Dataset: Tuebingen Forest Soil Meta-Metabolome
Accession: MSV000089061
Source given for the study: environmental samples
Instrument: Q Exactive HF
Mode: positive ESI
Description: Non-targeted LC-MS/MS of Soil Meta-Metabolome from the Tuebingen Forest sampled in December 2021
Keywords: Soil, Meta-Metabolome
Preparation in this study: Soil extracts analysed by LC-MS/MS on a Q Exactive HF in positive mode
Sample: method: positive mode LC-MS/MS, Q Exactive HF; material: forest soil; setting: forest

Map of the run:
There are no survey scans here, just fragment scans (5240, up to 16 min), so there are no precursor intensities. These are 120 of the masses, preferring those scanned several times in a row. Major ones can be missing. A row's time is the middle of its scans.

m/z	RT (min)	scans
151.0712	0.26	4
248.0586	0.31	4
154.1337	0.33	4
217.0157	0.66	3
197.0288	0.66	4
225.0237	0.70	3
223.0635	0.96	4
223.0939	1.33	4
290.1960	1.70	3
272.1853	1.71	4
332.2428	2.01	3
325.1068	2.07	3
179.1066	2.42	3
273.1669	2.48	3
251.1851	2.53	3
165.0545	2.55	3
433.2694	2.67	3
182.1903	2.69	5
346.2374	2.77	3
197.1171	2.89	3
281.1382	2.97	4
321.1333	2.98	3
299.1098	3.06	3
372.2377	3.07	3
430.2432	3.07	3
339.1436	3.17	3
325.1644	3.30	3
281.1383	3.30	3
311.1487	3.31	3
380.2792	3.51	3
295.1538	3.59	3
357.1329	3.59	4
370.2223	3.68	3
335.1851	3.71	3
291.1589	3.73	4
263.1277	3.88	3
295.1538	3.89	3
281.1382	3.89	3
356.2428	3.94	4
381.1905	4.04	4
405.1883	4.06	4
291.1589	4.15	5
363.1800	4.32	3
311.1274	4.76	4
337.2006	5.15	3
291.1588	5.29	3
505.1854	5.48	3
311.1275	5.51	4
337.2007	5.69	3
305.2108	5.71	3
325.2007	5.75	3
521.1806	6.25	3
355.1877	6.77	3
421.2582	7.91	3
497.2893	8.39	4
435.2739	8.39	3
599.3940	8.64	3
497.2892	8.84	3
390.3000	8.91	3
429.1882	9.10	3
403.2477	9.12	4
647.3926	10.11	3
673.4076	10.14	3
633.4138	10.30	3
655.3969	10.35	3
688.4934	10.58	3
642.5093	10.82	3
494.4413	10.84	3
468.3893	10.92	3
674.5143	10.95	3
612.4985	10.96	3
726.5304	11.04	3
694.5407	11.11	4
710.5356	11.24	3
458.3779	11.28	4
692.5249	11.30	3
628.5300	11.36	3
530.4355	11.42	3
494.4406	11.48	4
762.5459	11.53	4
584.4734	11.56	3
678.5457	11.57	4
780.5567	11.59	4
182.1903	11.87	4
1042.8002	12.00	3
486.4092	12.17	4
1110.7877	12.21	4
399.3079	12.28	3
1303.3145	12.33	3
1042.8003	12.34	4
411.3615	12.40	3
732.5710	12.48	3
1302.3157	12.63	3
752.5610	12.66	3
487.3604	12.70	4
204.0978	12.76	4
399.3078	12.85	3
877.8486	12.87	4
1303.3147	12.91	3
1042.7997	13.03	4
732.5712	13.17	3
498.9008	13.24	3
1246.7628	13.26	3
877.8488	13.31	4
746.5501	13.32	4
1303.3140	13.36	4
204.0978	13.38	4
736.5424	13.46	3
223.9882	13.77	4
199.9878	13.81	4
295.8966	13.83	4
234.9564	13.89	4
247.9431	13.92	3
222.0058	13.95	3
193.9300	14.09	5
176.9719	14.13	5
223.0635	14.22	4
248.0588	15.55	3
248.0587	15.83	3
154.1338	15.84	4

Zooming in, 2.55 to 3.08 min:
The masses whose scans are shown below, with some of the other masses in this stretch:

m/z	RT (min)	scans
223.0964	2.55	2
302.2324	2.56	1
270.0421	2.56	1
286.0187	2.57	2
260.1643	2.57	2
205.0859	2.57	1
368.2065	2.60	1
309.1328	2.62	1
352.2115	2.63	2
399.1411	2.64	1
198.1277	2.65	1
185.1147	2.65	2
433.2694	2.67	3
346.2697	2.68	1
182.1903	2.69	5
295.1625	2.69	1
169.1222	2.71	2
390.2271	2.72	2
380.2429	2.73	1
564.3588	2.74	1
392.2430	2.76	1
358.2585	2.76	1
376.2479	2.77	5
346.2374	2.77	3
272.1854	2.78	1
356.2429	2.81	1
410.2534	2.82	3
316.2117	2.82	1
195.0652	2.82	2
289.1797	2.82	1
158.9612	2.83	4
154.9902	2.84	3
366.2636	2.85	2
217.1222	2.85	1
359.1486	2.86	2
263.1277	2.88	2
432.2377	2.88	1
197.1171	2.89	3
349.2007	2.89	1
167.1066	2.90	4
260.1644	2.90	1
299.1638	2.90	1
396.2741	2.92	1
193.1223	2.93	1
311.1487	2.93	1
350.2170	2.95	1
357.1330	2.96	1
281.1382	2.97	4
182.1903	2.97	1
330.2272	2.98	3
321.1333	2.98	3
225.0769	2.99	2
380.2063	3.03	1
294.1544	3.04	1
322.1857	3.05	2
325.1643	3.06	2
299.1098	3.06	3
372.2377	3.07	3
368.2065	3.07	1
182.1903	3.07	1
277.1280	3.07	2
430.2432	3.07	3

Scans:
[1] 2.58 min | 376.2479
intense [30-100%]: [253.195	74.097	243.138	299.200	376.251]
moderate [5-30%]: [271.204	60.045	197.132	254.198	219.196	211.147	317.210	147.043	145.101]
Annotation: Composition C22H34NO4+; not identified further. (p = 1.00).
Peak assignments: m/z 147.043 C9H7O2+ | m/z 197.132 C15H17+ loss of C7H17NO4 | m/z 211.147 C16H19+ loss of C6H15NO4 | m/z 219.196 C12H27O3+ loss of C10H7NO | m/z 243.138 C16H19O2+ loss of C6H15NO2 | m/z 253.195 C19H25+ loss of C3H9NO4 | m/z 299.200 C20H27O2+ loss of C2H7NO2 | m/z 376.251 C22H34NO4+ precursor

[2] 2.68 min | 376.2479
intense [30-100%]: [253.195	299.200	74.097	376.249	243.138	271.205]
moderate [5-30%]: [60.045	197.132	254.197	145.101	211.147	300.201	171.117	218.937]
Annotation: Composition C22H34NO4+; not identified further. (p = 1.00).
Peak assignments: m/z 197.132 C15H17+ loss of C7H17NO4 | m/z 243.138 C16H19O2+ loss of C6H15NO2 | m/z 253.195 C19H25+ loss of C3H9NO4 | m/z 299.200 C20H27O2+ loss of C2H7NO2 | m/z 376.249 C22H34NO4+ precursor

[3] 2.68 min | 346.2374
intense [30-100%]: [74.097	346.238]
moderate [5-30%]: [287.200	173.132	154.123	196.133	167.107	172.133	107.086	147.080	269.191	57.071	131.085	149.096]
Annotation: Composition C21H32NO3+; not identified further. (p = 0.99).
Peak assignments: m/z 57.071 C4H9+ | m/z 74.097 C4H12N+ | m/z 107.086 C8H11+ | m/z 154.123 C9H16NO+ loss of C12H16O2 | m/z 167.107 C10H15O2+ loss of C11H17NO | m/z 172.133 C9H18NO2+ loss of C12H14O | m/z 196.133 C11H18NO2+ loss of C10H14O | m/z 269.191 C19H25O+ loss of C2H7NO2 | m/z 346.238 C21H32NO3+ precursor

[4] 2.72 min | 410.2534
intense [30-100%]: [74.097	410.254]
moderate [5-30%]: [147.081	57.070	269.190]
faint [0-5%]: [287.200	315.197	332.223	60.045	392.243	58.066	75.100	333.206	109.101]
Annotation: Composition C22H36NO6+; not identified further. (p = 0.99).
Peak assignments: m/z 57.070 C4H9+ | m/z 60.045 C2H6NO+ | m/z 74.097 C4H12N+ | m/z 269.190 C19H25O+ | m/z 287.200 C19H27O2+ loss of C3H9NO4 | m/z 315.197 C20H27O3+ | m/z 332.223 C20H30NO3+ loss of C2H6O3 | m/z 392.243 C22H34NO5+ loss of H2O | m/z 410.254 C22H36NO6+ precursor

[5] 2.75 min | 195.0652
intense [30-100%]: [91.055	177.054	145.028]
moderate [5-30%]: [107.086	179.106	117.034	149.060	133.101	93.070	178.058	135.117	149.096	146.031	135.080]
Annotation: Composition C10H11O4+; not identified further. (p = 1.00).
Peak assignments: m/z 91.055 C7H7+ loss of C3H4O4 | m/z 93.070 C7H9+ loss of C3H2O4 | m/z 107.086 C8H11+ loss of C2O4 | m/z 117.034 C8H5O+ loss of C2H6O3 | m/z 145.028 C9H5O2+ | m/z 149.060 C9H9O2+ loss of CH2O2 | m/z 177.054 C10H9O3+ loss of H2O

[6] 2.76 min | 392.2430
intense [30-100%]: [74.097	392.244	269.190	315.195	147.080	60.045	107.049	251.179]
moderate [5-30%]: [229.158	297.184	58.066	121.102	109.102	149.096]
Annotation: Composition C22H34NO5+; not identified further. (p = 1.00).
Peak assignments: m/z 107.049 C7H7O+ | m/z 109.102 C8H13+ | m/z 229.158 C16H21O+ loss of C6H13NO4 | m/z 251.179 C19H23+ | m/z 269.190 C19H25O+ loss of C3H9NO4 | m/z 297.184 C20H25O2+ | m/z 392.244 C22H34NO5+ precursor

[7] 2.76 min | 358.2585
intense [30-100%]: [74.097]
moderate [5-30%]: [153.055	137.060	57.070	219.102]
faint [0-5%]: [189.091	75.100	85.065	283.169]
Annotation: Ion formula probably C19H36NO5+. (p = 0.81).
Peak assignments: m/z 57.070 C4H9+ | m/z 74.097 C4H12N+ | m/z 137.060 C8H9O2+ | m/z 153.055 C8H9O3+ | m/z 189.091 C12H13O2+

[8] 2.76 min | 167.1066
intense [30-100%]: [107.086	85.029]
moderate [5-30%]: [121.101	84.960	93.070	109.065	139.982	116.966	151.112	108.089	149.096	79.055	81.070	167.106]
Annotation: Composition C10H15O2+; not identified further. (p = 1.00).
Peak assignments: m/z 79.055 C6H7+ loss of C4H8O2 | m/z 81.070 C6H9+ loss of C4H6O2 | m/z 85.029 C4H5O2+ loss of C6H10 | m/z 93.070 C7H9+ loss of C3H6O2 | m/z 107.086 C8H11+ loss of C2H4O2 | m/z 109.065 C7H9O+ loss of C3H6O | m/z 167.106 C10H15O2+ precursor

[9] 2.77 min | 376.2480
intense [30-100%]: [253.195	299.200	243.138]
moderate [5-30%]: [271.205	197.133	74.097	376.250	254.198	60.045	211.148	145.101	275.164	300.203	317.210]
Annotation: Composition C22H34NO4+; not identified further. (p = 1.00). Likely class: Prenol lipids.
Peak assignments: m/z 197.133 C15H17+ loss of C7H17NO4 | m/z 211.148 C16H19+ loss of C6H15NO4 | m/z 243.138 C16H19O2+ loss of C6H15NO2 | m/z 253.195 C19H25+ loss of C3H9NO4 | m/z 271.205 C19H27O+ loss of C3H7NO3 | m/z 275.164 C17H23O3+ loss of C5H11NO | m/z 299.200 C20H27O2+ loss of C2H7NO2 | m/z 376.250 C22H34NO4+ precursor

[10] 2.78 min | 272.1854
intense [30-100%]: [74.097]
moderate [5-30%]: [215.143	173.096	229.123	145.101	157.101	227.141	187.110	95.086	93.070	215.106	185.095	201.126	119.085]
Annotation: Ion formula probably C14H26NO4+. (p = 0.77).
Peak assignments: m/z 93.070 C7H9+ loss of C7H17NO4 | m/z 95.086 C7H11+ loss of C7H15NO4 | m/z 119.085 C9H11+ | m/z 173.096 C12H13O+

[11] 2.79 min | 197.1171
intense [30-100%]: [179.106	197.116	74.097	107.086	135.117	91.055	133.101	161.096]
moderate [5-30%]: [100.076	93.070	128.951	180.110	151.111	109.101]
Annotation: [M+H]+ of C11H16O3, probably Loliolide, CC1(C)CC(O)CC2(C)OC(=O)C=C12. (p = 0.81).
Peak assignments: m/z 91.055 C7H7+ loss of C4H10O3 | m/z 93.070 C7H9+ loss of C4H8O3 | m/z 107.086 C8H11+ loss of C3H6O3 | m/z 109.101 C8H13+ loss of C3H4O3 | m/z 151.111 C10H15O+ loss of CH2O2 | m/z 161.096 C11H13O+ loss of 2 H2O | m/z 179.106 C11H15O2+ loss of H2O | m/z 197.116 C11H17O3+ precursor
Ranked candidates for C11H16O3 [M+H]+: 0.81 Loliolide, CC1(C)CC(O)CC2(C)OC(=O)C=C12 | 0.19 something else

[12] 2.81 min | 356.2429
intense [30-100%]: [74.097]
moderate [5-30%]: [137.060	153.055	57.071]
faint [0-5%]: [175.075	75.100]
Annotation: Composition C19H34NO5+; not identified further. (p = 0.96).
Peak assignments: m/z 57.071 C4H9+ | m/z 137.060 C8H9O2+ | m/z 153.055 C8H9O3+ | m/z 175.075 C11H11O2+

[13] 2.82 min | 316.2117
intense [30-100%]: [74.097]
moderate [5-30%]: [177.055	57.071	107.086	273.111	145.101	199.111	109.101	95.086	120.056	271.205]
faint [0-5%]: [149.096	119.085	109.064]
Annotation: Ion formula probably C16H30NO5+. (p = 0.88).
Peak assignments: m/z 57.071 C4H9+ | m/z 95.086 C7H11+ | m/z 107.086 C8H11+ | m/z 109.064 C7H9O+ | m/z 109.101 C8H13+ | m/z 119.085 C9H11+ | m/z 199.111 C14H15O+

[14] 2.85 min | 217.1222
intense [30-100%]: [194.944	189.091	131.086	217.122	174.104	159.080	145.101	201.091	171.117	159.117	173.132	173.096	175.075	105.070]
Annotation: Composition C14H17O2+; not identified further. (p = 0.99).
Peak assignments: m/z 105.070 C8H9+ loss of C6H8O2 | m/z 159.080 C11H11O+ loss of C3H6O | m/z 173.096 C12H13O+ loss of C2H4O | m/z 174.104 C12H14O+• | m/z 175.075 C11H11O2+ loss of C3H6 | m/z 189.091 C12H13O2+ loss of C2H4 | m/z 201.091 C13H13O2+ loss of CH4 | m/z 217.122 C14H17O2+ precursor

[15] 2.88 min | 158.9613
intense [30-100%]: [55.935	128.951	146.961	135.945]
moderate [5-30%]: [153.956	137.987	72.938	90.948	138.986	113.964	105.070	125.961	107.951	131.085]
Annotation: Likely inorganic or metal-containing ion. (p = 0.80)

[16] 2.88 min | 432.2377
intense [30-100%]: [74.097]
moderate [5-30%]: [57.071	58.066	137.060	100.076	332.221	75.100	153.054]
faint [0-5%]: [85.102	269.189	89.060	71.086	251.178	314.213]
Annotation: Ion formula probably C24H34NO6+. (p = 0.60).
Peak assignments: m/z 57.071 C4H9+ | m/z 58.066 C3H8N+ | m/z 74.097 C4H12N+ | m/z 85.102 C6H13+ | m/z 100.076 C5H10NO+ | m/z 137.060 C8H9O2+ | m/z 153.054 C8H9O3+

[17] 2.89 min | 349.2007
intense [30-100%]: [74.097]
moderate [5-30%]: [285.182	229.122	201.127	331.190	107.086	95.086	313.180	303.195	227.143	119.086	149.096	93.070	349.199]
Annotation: Likely formula C20H28O5 ([M+H]+, ion C20H29O5+).

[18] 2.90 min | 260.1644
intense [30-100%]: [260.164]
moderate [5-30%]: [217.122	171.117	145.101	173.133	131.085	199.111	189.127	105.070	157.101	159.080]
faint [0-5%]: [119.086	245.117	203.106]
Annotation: Composition C16H22NO2+; not identified further. (p = 0.99).
Peak assignments: m/z 105.070 C8H9+ loss of C8H13NO2 | m/z 119.086 C9H11+ loss of C7H11NO2 | m/z 159.080 C11H11O+ loss of C5H11NO | m/z 189.127 C13H17O+ loss of C3H5NO | m/z 199.111 C14H15O+ loss of C2H7NO | m/z 203.106 C13H15O2+ loss of C3H7N | m/z 217.122 C14H17O2+ loss of C2H5N | m/z 260.164 C16H22NO2+ precursor

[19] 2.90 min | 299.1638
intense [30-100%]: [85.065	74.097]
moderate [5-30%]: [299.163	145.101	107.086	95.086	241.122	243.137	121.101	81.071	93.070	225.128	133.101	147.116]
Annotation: Ion formula probably C19H23O3+. (p = 0.81).
Peak assignments: m/z 81.071 C6H9+ | m/z 85.065 C5H9O+ | m/z 93.070 C7H9+ | m/z 95.086 C7H11+ | m/z 107.086 C8H11+ loss of C11H12O3 | m/z 225.128 C16H17O+ loss of C3H6O2 | m/z 241.122 C16H17O2+ loss of C3H6O | m/z 243.137 C16H19O2+ loss of C3H4O | m/z 299.163 C19H23O3+ precursor

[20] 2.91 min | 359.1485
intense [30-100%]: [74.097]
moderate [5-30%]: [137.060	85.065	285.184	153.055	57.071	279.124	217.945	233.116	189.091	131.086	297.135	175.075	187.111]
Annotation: Likely formula C20H22O6 ([M+H]+, ion C20H23O6+). Much of the strong signal is not assigned to this ion.

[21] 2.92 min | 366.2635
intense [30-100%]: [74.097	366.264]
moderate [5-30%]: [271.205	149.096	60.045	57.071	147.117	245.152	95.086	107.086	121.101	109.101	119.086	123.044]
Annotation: Composition C21H36NO4+; not identified further. (p = 0.99).
Peak assignments: m/z 57.071 C4H9+ | m/z 95.086 C7H11+ | m/z 107.086 C8H11+ | m/z 109.101 C8H13+ | m/z 119.086 C9H11+ | m/z 123.044 C7H7O2+ | m/z 271.205 C19H27O+ | m/z 366.264 C21H36NO4+ precursor

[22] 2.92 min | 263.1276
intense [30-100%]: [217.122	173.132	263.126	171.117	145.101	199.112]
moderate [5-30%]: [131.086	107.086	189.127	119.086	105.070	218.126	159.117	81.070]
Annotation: Composition C15H19O4+; not identified further. (p = 1.00).
Peak assignments: m/z 81.070 C6H9+ loss of C9H10O4 | m/z 105.070 C8H9+ loss of C7H10O4 | m/z 107.086 C8H11+ loss of C7H8O4 | m/z 119.086 C9H11+ loss of C6H8O4 | m/z 189.127 C13H17O+ loss of C2H2O3 | m/z 199.112 C14H15O+ loss of CH2O2 + H2O | m/z 217.122 C14H17O2+ loss of CH2O2 | m/z 263.126 C15H19O4+ precursor

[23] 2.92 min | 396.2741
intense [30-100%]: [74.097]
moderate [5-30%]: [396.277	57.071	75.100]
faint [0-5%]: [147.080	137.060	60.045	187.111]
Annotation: Composition C22H38NO5+; not identified further. (p = 0.99).
Peak assignments: m/z 57.071 C4H9+ | m/z 396.277 C22H38NO5+ precursor

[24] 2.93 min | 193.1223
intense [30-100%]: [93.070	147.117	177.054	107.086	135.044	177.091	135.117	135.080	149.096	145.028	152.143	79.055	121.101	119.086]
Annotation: Composition C12H17O2+; not identified further. (p = 1.00).
Peak assignments: m/z 79.055 C6H7+ loss of C6H10O2 | m/z 93.070 C7H9+ loss of C5H8O2 | m/z 107.086 C8H11+ loss of C4H6O2 | m/z 119.086 C9H11+ loss of C3H6O2 | m/z 135.044 C8H7O2+ loss of C4H10 | m/z 135.080 C9H11O+ loss of C3H6O | m/z 177.091 C11H13O2+ loss of CH4

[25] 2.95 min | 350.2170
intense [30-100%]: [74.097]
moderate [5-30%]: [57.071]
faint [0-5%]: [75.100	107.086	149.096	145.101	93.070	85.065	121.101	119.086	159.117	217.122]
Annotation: Ion formula probably C16H32NO7+. (p = 0.79).
Peak assignments: m/z 57.071 C4H9+

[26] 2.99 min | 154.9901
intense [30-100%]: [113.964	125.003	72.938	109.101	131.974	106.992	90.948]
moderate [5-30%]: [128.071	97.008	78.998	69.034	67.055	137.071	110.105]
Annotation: Probably not a sample metabolite as such: iron adduct ion, FeC4H7N2O+. (p = 0.90)

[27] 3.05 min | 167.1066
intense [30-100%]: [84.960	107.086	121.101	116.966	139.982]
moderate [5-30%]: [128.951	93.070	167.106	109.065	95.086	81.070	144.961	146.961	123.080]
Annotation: Likely formula C10H14O2 ([M+H]+, ion C10H15O2+). (p = 0.97).
Peak assignments: m/z 81.070 C6H9+ loss of C4H6O2 | m/z 93.070 C7H9+ loss of C3H6O2 | m/z 95.086 C7H11+ loss of C3H4O2 | m/z 107.086 C8H11+ loss of C2H4O2 | m/z 109.065 C7H9O+ loss of C3H6O | m/z 123.080 C8H11O+ loss of C2H4O | m/z 167.106 C10H15O2+ precursor

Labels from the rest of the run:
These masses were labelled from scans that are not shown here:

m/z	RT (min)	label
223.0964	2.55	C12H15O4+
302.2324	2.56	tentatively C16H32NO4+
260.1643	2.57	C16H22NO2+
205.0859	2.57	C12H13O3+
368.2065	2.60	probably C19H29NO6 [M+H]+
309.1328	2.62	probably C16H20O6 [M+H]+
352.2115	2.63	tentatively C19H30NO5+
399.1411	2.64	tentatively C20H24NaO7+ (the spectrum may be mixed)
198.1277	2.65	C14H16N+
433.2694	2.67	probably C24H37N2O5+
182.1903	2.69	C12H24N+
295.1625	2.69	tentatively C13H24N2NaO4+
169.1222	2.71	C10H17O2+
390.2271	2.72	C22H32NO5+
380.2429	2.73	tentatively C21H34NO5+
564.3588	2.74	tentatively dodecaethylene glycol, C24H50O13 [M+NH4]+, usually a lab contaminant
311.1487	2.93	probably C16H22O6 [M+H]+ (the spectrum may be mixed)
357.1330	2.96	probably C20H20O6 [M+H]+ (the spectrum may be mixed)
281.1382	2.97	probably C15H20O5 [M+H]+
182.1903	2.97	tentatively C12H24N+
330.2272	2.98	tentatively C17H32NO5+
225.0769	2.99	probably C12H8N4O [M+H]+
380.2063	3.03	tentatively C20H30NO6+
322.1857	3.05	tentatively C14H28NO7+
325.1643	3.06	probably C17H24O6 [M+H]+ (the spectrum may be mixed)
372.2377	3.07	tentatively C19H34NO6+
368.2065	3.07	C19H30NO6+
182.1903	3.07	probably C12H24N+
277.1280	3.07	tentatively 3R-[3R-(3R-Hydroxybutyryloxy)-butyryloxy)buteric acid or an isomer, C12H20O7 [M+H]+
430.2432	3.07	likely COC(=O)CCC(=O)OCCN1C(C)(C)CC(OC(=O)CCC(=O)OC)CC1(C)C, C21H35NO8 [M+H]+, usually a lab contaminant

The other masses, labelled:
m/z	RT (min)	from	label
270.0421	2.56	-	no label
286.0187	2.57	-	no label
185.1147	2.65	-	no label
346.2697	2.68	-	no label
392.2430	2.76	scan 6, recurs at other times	C22H34NO5+ (perhaps background, or a peak's tail)
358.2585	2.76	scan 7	tentatively C19H36NO5+
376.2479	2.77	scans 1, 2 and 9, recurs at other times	C22H34NO4+ (perhaps background, or a peak's tail)
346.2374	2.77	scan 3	C21H32NO3+
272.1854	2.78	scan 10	tentatively C14H26NO4+
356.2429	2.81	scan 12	C19H34NO5+
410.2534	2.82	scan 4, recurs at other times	C22H36NO6+ (perhaps background, or a peak's tail)
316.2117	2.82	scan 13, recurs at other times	tentatively C16H30NO5+ (perhaps background, or a peak's tail)
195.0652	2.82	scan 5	C10H11O4+
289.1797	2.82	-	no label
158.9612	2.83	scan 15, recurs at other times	probably an inorganic or metal-containing ion (perhaps background, or a peak's tail)
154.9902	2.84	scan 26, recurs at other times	probably an iron adduct ion (perhaps background, or a peak's tail)
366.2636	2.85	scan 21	C21H36NO4+
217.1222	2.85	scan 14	C14H17O2+
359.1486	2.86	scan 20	probably C20H22O6 [M+H]+ (the spectrum may be mixed)
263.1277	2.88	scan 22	C15H19O4+
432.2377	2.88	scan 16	tentatively C24H34NO6+
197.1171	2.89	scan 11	likely Loliolide, C11H16O3 [M+H]+
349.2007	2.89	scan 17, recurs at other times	probably C20H28O5 [M+H]+ (perhaps background, or a peak's tail)
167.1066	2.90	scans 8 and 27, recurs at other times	probably C10H14O2 [M+H]+ (perhaps background, or a peak's tail)
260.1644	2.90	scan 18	C16H22NO2+
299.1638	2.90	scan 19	tentatively C19H23O3+
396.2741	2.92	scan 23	C22H38NO5+
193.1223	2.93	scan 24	C12H17O2+
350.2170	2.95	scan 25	tentatively C16H32NO7+
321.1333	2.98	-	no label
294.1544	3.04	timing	probably [M+NH4]+ of the molecule that gives 277.1280 (C12H20O7)
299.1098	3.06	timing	probably [M+Na]+ of the molecule that gives 277.1280 (C12H20O7)

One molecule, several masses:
- At 3.07 min, 3 masses probably come from one molecule, tentatively 3R-[3R-(3R-Hydroxybutyryloxy)-butyryloxy)buteric acid or an isomer (C12H20O7): 277.1280 [M+H]+, 299.1098 [M+Na]+ and 294.1544 [M+NH4]+.